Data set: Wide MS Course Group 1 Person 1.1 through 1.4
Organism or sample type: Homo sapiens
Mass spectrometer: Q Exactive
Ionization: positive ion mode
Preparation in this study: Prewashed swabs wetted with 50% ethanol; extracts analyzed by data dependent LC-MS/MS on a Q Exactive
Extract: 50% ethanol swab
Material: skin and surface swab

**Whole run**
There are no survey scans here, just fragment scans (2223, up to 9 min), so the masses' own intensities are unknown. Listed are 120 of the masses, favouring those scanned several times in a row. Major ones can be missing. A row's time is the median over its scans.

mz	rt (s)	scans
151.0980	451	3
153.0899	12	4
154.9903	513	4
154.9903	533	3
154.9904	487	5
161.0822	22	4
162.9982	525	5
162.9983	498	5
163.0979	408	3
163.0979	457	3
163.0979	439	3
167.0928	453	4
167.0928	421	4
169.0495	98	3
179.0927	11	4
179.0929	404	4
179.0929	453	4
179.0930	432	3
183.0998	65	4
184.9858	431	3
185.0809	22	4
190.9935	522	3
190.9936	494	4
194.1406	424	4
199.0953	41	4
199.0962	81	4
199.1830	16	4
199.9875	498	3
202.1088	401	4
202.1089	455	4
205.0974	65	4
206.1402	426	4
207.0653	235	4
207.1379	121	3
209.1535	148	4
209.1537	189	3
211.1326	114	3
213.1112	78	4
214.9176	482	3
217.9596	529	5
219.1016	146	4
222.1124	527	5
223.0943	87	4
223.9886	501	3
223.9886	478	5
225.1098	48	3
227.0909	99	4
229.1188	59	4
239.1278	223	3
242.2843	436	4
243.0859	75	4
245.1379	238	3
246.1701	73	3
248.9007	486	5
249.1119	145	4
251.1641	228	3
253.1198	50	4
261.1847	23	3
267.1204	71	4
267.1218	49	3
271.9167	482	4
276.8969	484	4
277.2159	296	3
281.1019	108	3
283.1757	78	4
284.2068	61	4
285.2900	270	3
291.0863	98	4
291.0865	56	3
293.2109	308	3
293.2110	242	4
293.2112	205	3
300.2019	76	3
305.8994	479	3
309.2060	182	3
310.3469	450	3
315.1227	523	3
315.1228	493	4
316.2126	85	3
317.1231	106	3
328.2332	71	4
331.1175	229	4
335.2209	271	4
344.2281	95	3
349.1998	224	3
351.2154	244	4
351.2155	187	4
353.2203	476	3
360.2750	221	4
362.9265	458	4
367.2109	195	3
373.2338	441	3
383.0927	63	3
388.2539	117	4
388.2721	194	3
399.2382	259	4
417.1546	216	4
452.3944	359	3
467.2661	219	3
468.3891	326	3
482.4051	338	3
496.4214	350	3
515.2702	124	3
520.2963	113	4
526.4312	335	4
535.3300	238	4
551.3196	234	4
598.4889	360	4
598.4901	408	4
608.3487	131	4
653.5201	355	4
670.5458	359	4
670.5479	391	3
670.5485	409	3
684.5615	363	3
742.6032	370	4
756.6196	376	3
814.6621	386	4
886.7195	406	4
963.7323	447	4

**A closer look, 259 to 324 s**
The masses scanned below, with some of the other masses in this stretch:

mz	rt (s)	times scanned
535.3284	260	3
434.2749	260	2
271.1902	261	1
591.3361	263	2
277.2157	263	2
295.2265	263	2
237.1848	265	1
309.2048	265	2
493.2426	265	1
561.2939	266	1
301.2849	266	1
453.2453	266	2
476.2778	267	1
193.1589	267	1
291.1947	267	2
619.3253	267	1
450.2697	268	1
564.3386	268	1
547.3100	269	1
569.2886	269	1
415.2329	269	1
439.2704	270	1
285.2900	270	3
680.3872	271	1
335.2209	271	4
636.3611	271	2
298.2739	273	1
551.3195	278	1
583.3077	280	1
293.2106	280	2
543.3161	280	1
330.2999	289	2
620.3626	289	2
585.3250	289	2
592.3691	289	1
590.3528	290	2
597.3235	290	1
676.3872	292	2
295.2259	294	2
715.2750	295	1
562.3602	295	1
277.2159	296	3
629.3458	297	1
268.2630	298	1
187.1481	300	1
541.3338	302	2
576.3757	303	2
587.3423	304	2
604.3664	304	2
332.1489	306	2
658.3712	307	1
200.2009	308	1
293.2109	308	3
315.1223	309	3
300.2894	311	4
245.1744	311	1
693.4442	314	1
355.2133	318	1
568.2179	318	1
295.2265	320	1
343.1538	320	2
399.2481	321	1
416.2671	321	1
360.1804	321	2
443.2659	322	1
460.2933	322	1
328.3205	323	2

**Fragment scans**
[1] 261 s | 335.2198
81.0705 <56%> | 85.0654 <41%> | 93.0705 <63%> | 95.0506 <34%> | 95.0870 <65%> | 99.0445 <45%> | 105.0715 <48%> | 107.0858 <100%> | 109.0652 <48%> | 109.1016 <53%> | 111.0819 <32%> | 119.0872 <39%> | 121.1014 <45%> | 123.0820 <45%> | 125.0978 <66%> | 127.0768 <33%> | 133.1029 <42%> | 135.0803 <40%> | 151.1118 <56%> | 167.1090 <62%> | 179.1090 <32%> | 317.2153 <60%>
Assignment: By mass alone: 109.1016 C8H13+, 109.0652 C7H9O+, 107.0858 C8H11+, 93.0705 C7H9+, 81.0705 C6H9+.

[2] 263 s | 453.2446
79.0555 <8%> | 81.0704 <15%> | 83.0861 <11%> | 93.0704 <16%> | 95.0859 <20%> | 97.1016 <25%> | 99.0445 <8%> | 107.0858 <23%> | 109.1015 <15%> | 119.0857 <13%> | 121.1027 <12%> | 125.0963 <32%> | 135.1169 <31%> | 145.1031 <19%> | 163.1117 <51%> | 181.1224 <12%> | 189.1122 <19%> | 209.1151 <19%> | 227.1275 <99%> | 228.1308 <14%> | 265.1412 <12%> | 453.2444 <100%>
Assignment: Best ion formula, uncertain: C22H38NaO8+. Another ion of the same compound would help confirm this. Estimated probability 0.89.

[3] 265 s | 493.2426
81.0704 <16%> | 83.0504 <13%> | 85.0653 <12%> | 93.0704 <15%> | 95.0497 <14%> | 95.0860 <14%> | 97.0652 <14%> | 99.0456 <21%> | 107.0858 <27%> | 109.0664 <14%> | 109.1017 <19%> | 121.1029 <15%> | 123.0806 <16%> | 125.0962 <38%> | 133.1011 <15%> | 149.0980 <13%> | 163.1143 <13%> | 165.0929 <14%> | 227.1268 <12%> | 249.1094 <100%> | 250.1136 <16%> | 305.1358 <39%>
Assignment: By mass alone: 133.1011 C10H13+, 123.0806 C8H11O+, 109.1017 C8H13+, 107.0858 C8H11+, 81.0704 C6H9+.

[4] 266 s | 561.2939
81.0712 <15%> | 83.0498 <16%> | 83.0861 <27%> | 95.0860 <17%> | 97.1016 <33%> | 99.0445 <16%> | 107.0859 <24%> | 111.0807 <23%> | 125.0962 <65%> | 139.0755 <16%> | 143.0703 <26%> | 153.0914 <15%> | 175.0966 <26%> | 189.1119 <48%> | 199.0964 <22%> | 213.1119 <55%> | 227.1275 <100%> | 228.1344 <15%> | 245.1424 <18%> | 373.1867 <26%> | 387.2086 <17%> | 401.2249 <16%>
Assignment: Best ion formula, uncertain: C27H45O12+.

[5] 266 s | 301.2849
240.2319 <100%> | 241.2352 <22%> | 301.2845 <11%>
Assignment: Likely lauramidopropyl dimethylamine oxide, CCCCCCCCCCCC(=O)NCCC[N+](C)(C)[O-] or a close isomer (C17H36N2O2, [M+H]+). Estimated probability 0.76.

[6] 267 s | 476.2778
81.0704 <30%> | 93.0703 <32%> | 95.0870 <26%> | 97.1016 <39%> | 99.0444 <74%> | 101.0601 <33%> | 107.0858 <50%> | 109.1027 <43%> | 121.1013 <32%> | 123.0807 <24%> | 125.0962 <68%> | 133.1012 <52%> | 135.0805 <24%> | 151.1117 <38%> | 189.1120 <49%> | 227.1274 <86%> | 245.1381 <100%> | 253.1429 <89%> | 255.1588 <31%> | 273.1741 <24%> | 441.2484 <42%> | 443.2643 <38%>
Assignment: By mass alone: 133.1012 C10H13+, 107.0858 C8H11+, 101.0601 C5H9O2+, 99.0444 C5H7O2+, 97.1016 C7H13+.

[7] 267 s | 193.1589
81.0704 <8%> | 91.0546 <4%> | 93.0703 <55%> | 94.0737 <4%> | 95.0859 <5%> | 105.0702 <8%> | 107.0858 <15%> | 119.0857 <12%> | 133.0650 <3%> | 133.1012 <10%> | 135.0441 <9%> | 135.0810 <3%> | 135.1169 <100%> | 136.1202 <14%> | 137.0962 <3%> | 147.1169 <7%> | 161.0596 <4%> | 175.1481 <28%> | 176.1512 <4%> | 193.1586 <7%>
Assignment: Precursor loses H2O to 175.1481. Likely formula C13H20O ([M+H]+, ion C13H21O+). Estimated probability 0.79.
Structure candidates for C13H20O [M+H]+, most likely first:
- Ionone, CC(=O)C=CC1C(C)=CCCC1(C)C: 0.05
- 1-(3-methyl-6-prop-1-en-2-ylcyclohex-2-en-1-yl)propan-2-one, C=C(C)C1CCC(C)=CC1CC(C)=O: 0.05
- pseudoionone, CC(=O)C=CC=C(C)CCC=C(C)C: 0.04
- other: 0.86

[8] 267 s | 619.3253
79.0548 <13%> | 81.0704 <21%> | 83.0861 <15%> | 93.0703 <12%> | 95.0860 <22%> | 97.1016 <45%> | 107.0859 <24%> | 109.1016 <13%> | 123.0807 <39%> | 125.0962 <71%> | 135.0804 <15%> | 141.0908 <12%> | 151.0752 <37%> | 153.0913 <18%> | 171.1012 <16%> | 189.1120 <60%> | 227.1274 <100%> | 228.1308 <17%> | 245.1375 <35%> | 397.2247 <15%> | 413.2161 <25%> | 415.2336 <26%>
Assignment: By mass alone: 123.0807 C8H11O+, 107.0859 C8H11+, 97.1016 C7H13+, 95.0860 C7H11+, 81.0704 C6H9+. Candidate ion formulas, none certain: C37H47O8+, score 0.46.

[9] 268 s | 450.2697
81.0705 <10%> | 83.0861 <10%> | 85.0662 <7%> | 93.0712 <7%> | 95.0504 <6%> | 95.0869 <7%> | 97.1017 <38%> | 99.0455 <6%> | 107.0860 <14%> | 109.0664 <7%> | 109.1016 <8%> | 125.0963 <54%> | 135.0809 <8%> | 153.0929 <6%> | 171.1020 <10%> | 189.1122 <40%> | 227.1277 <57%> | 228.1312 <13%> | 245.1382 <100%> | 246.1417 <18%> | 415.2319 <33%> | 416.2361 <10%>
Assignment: Precursor loses H2O + NH3 to 415.2319. Assigned product ions: 245.1382 C12H21O5+, 227.1277 C12H19O4+, 125.0963 C8H13O+. Best ion formula, uncertain: C21H40NO9+.

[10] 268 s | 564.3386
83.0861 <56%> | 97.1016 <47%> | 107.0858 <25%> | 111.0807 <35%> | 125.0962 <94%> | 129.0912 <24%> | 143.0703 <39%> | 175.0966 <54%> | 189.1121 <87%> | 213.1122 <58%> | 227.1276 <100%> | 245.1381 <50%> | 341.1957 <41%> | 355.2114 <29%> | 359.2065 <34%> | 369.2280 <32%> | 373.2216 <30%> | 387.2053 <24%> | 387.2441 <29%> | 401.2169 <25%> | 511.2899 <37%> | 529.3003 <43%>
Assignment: Precursor loses H2O + NH3 to 529.3003. Best ion formula, uncertain: C27H50NO11+.

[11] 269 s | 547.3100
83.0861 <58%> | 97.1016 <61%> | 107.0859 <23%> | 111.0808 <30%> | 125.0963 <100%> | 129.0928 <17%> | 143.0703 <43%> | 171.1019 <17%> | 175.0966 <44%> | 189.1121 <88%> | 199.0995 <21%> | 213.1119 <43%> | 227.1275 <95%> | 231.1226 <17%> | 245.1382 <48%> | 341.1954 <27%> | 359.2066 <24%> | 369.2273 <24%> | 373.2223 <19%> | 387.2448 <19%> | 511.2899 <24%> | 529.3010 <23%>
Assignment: Precursor loses H2O to 529.3010, 2 H2O to 511.2899. Fragment formulas: 227.1275 C12H19O4+, 189.1121 C9H17O4+, 125.0963 C8H13O+. Best ion formula, uncertain: C27H47O11+.

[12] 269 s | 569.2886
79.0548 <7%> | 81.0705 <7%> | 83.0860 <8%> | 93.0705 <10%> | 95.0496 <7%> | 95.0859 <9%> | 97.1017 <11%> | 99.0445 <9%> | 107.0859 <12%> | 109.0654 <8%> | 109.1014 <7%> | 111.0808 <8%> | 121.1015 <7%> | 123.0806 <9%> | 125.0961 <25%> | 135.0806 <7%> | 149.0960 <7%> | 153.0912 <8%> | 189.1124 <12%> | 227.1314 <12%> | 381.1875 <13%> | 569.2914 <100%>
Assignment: By mass alone: 123.0806 C8H11O+, 107.0859 C8H11+, 97.1017 C7H13+, 95.0859 C7H11+, 93.0705 C7H9+.

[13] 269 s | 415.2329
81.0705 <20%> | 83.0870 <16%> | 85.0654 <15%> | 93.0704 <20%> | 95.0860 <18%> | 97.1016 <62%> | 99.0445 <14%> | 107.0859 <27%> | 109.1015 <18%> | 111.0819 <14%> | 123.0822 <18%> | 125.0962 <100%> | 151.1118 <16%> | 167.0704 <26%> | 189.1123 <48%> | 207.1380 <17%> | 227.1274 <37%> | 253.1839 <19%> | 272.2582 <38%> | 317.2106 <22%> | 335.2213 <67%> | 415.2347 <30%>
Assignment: The ion is C21H35O8+. A better scan would help confirm this. Estimated probability 0.90.

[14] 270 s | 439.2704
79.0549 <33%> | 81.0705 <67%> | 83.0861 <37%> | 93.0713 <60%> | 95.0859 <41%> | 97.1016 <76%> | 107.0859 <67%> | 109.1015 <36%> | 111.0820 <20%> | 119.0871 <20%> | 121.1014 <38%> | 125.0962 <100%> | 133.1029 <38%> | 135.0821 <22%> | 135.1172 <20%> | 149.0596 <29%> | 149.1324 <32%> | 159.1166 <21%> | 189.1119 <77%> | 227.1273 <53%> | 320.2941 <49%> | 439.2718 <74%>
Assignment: Fragment formulas: 189.1119 C9H17O4+, 125.0962 C8H13O+, 107.0859 C8H11+, 97.1016 C7H13+. Best ion formula, uncertain: C24H39O7+. Estimated probability 0.74.

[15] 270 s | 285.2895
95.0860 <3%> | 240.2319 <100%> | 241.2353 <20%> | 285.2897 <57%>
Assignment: Precursor loses C2H7N to 240.2319. Likely N-[3-(Dimethylamino)propyl]dodecanamide, CCCCCCCCCCCC(=O)NCCCN(C)C or a close isomer (C17H36N2O, [M+H]+). Estimated probability 0.90. Likely class: Fatty Acyls.

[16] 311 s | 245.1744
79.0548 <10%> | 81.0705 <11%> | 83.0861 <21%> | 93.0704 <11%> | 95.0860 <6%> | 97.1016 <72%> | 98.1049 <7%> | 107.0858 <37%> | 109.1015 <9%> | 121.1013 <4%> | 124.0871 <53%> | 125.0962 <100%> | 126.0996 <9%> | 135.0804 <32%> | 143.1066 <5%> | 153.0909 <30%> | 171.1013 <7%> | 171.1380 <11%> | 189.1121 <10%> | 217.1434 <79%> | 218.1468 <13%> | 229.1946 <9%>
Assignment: Formula C13H24O4, ion [M+H]+. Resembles Diethyl azelate (CCOC(=O)CCCCCCCC(=O)OCC) but not peak for peak; possibly an isomer.

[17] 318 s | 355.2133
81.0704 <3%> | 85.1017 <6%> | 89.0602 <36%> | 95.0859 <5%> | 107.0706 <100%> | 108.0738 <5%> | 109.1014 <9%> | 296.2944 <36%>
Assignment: Tentatively 2-(2-dodecoxyethoxy)ethyl hydrogen sulfate, CCCCCCCCCCCCOCCOCCOS(=O)(=O)O or a related isomer (C16H34O6S, [M+H]+). Estimated probability 0.54.

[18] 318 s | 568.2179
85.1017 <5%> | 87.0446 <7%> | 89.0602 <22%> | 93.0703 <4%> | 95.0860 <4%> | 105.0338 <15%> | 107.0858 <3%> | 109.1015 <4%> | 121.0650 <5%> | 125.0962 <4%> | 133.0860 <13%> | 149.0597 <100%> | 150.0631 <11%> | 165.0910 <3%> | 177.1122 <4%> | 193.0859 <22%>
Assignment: Likely formula C30H30O10 ([M+NH4]+, ion C30H34NO10+). Estimated probability 0.88.
Structure candidates for C30H30O10 [M+NH4]+, most likely first:
- O=C(OCCOCCOC(=O)c1ccccc1C(=O)OCCOCCOC(=O)c1ccccc1)c1ccccc1 (in silico): 0.18
- other: 0.82

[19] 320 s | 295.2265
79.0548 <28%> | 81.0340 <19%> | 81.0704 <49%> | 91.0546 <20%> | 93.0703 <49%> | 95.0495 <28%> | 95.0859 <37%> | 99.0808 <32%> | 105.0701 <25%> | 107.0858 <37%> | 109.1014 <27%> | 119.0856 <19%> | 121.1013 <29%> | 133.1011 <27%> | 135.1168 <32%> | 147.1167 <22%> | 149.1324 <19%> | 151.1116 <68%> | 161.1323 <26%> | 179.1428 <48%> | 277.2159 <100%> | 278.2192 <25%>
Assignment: Precursor loses H2O to 277.2159. Fragment formulas: 277.2159 C18H29O2+, 151.1116 C10H15O+, 93.0703 C7H9+. Tentatively the lipid FA 18:3;O (C18H30O3, [M+H]+). Estimated probability 0.55.

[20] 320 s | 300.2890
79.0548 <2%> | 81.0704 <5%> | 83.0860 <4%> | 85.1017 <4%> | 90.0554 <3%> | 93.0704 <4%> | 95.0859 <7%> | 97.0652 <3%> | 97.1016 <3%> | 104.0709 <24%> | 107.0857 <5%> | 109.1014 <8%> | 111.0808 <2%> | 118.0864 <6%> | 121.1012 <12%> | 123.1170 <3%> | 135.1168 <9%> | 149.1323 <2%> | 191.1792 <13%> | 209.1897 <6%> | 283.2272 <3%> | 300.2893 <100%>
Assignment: The ion is C18H38NO2+. A better scan would help confirm this. Estimated probability 0.96.

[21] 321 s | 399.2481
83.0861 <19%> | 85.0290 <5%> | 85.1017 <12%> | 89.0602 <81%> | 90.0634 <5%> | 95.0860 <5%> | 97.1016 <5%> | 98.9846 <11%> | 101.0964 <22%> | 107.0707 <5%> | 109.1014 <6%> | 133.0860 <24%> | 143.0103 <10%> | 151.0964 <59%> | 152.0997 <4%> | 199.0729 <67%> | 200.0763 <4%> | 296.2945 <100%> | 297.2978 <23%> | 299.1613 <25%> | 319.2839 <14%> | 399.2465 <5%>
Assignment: Best ion formula, uncertain: C18H40O7P+. A better scan would help confirm this. Estimated probability 0.83.

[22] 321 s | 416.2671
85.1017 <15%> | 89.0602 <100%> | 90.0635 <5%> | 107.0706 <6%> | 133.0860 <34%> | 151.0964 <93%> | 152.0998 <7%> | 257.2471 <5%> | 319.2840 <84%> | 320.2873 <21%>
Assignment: Assigned product ions: 319.2840 C18H39O4+, 151.0964 C6H15O4+, 89.0602 C4H9O2+. Likely 2-[2-(2-dodecoxyethoxy)ethoxy]ethyl hydrogen sulfate, CCCCCCCCCCCCOCCOCCOCCOS(=O)(=O)O or a close isomer (C18H38O7S, [M+NH4]+). Estimated probability 0.70.

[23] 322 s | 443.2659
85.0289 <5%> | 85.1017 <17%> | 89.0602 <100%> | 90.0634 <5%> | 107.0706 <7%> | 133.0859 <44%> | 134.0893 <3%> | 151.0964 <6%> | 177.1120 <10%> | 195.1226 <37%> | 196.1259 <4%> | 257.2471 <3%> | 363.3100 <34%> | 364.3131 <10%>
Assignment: Precursor loses SO3 to 363.3100. Assigned ions: 363.3100 C20H43O5+, 195.1226 C8H19O5+, 177.1120 C8H17O4+, 133.0859 C6H13O3+, 89.0602 C4H9O2+, 85.1017 C6H13+. Likely CCCCCCCCCCCCOCCOCCOCCOCCOS(=O)(=O)O or a close isomer (C20H42O8S, [M+H]+). Estimated probability 0.73.

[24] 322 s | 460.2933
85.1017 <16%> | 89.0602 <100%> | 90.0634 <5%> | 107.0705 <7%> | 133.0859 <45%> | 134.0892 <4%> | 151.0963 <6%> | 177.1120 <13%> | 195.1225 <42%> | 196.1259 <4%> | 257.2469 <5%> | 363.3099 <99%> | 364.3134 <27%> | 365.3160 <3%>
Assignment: Elutes with scan 23, and together they fit one molecule, C20H42O8S, as [M+H]+ there and [M+NH4]+ here. Likely CCCCCCCCCCCCOCCOCCOCCOCCOS(=O)(=O)O or a close isomer (C20H42O8S, [M+NH4]+). Estimated probability 0.75.

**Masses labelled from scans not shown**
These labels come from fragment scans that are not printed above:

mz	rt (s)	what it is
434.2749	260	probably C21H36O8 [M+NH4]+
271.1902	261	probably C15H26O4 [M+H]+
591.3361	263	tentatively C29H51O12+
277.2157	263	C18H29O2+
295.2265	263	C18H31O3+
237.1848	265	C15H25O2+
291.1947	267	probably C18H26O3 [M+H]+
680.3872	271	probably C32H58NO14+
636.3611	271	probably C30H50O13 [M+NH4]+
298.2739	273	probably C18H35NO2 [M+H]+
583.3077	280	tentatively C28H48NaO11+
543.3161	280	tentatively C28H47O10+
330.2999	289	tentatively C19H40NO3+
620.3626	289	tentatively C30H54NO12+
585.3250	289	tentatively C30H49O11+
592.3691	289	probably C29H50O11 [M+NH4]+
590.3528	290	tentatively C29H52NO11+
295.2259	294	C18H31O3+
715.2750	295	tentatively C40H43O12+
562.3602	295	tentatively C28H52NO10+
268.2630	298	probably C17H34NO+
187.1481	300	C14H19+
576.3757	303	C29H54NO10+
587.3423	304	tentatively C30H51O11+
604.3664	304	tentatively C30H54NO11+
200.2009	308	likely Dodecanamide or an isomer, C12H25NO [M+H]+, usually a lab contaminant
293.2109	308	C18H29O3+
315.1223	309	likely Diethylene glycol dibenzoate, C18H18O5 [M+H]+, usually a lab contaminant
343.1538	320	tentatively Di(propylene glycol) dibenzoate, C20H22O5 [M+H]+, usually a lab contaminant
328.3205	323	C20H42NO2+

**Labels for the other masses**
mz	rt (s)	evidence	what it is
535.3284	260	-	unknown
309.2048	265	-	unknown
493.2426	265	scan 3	unknown
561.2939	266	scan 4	tentatively C27H45O12+
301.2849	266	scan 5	likely lauramidopropyl dimethylamine oxide or an isomer, C17H36N2O2 [M+H]+, usually a lab contaminant
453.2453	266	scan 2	tentatively C22H38NaO8+
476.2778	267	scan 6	unknown
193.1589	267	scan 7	probably C13H20O [M+H]+
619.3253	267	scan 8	unknown
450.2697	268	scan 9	tentatively C21H40NO9+
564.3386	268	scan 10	tentatively C27H50NO11+
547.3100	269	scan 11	tentatively C27H47O11+
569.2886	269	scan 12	unknown
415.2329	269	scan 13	probably C21H35O8+
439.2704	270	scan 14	tentatively C24H39O7+
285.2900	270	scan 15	likely N-[3-(Dimethylamino)propyl]dodecanamide or an isomer, C17H36N2O [M+H]+, usually a lab contaminant
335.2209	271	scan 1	unknown
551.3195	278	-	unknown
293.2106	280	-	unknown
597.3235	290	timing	probably [M+Na]+ of the molecule that gives 592.3691 (C29H50O11)
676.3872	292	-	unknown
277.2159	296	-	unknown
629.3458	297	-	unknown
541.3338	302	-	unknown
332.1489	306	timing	probably [M+NH4]+ of the molecule that gives 315.1223 (likely Diethylene glycol dibenzoate), usually a lab contaminant
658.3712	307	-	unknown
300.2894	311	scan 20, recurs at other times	probably C18H38NO2+ (perhaps background, or a peak's tail)
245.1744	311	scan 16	tentatively Diethyl azelate or an isomer, C13H24O4 [M+H]+, usually a lab contaminant
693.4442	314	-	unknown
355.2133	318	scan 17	tentatively 2-(2-dodecoxyethoxy)ethyl hydrogen sulfate or an isomer, C16H34O6S [M+H]+, usually a lab contaminant
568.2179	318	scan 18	probably C30H30O10 [M+NH4]+
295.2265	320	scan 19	tentatively FA 18:3;O, C18H30O3 [M+H]+
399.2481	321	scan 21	tentatively C18H40O7P+
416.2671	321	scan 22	likely 2-[2-(2-dodecoxyethoxy)ethoxy]ethyl hydrogen sulfate or an isomer, C18H38O7S [M+NH4]+, usually a lab contaminant
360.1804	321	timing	probably [M+NH4]+ of the molecule that gives 343.1538 (tentatively Di(propylene glycol) dibenzoate), usually a lab contaminant
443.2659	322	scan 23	likely CCCCCCCCCCCCOCCOCCOCCOCCOS(=O)(=O)O or an isomer, C20H42O8S [M+H]+, usually a lab contaminant
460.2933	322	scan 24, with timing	probably [M+NH4]+ of the molecule that gives 443.2659 (likely CCCCCCCCCCCCOCCOCCOCCOCCOS(=O)(=O)O or an isomer), usually a lab contaminant

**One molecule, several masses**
- At 289 s, 2 masses probably come from one molecule, C29H50O11: 592.3691 [M+NH4]+ and 597.3235 [M+Na]+.
- At 309 s, 2 masses probably come from one molecule, likely Diethylene glycol dibenzoate (C18H18O5), usually a lab contaminant: 315.1223 [M+H]+ and 332.1489 [M+NH4]+.
- At 320 s, 2 masses probably come from one molecule, tentatively Di(propylene glycol) dibenzoate (C20H22O5), usually a lab contaminant: 343.1538 [M+H]+ and 360.1804 [M+NH4]+.
- At 322 s, 2 masses probably come from one molecule, likely CCCCCCCCCCCCOCCOCCOCCOCCOS(=O)(=O)O or an isomer (C20H42O8S), usually a lab contaminant: 443.2659 [M+H]+ and 460.2933 [M+NH4]+.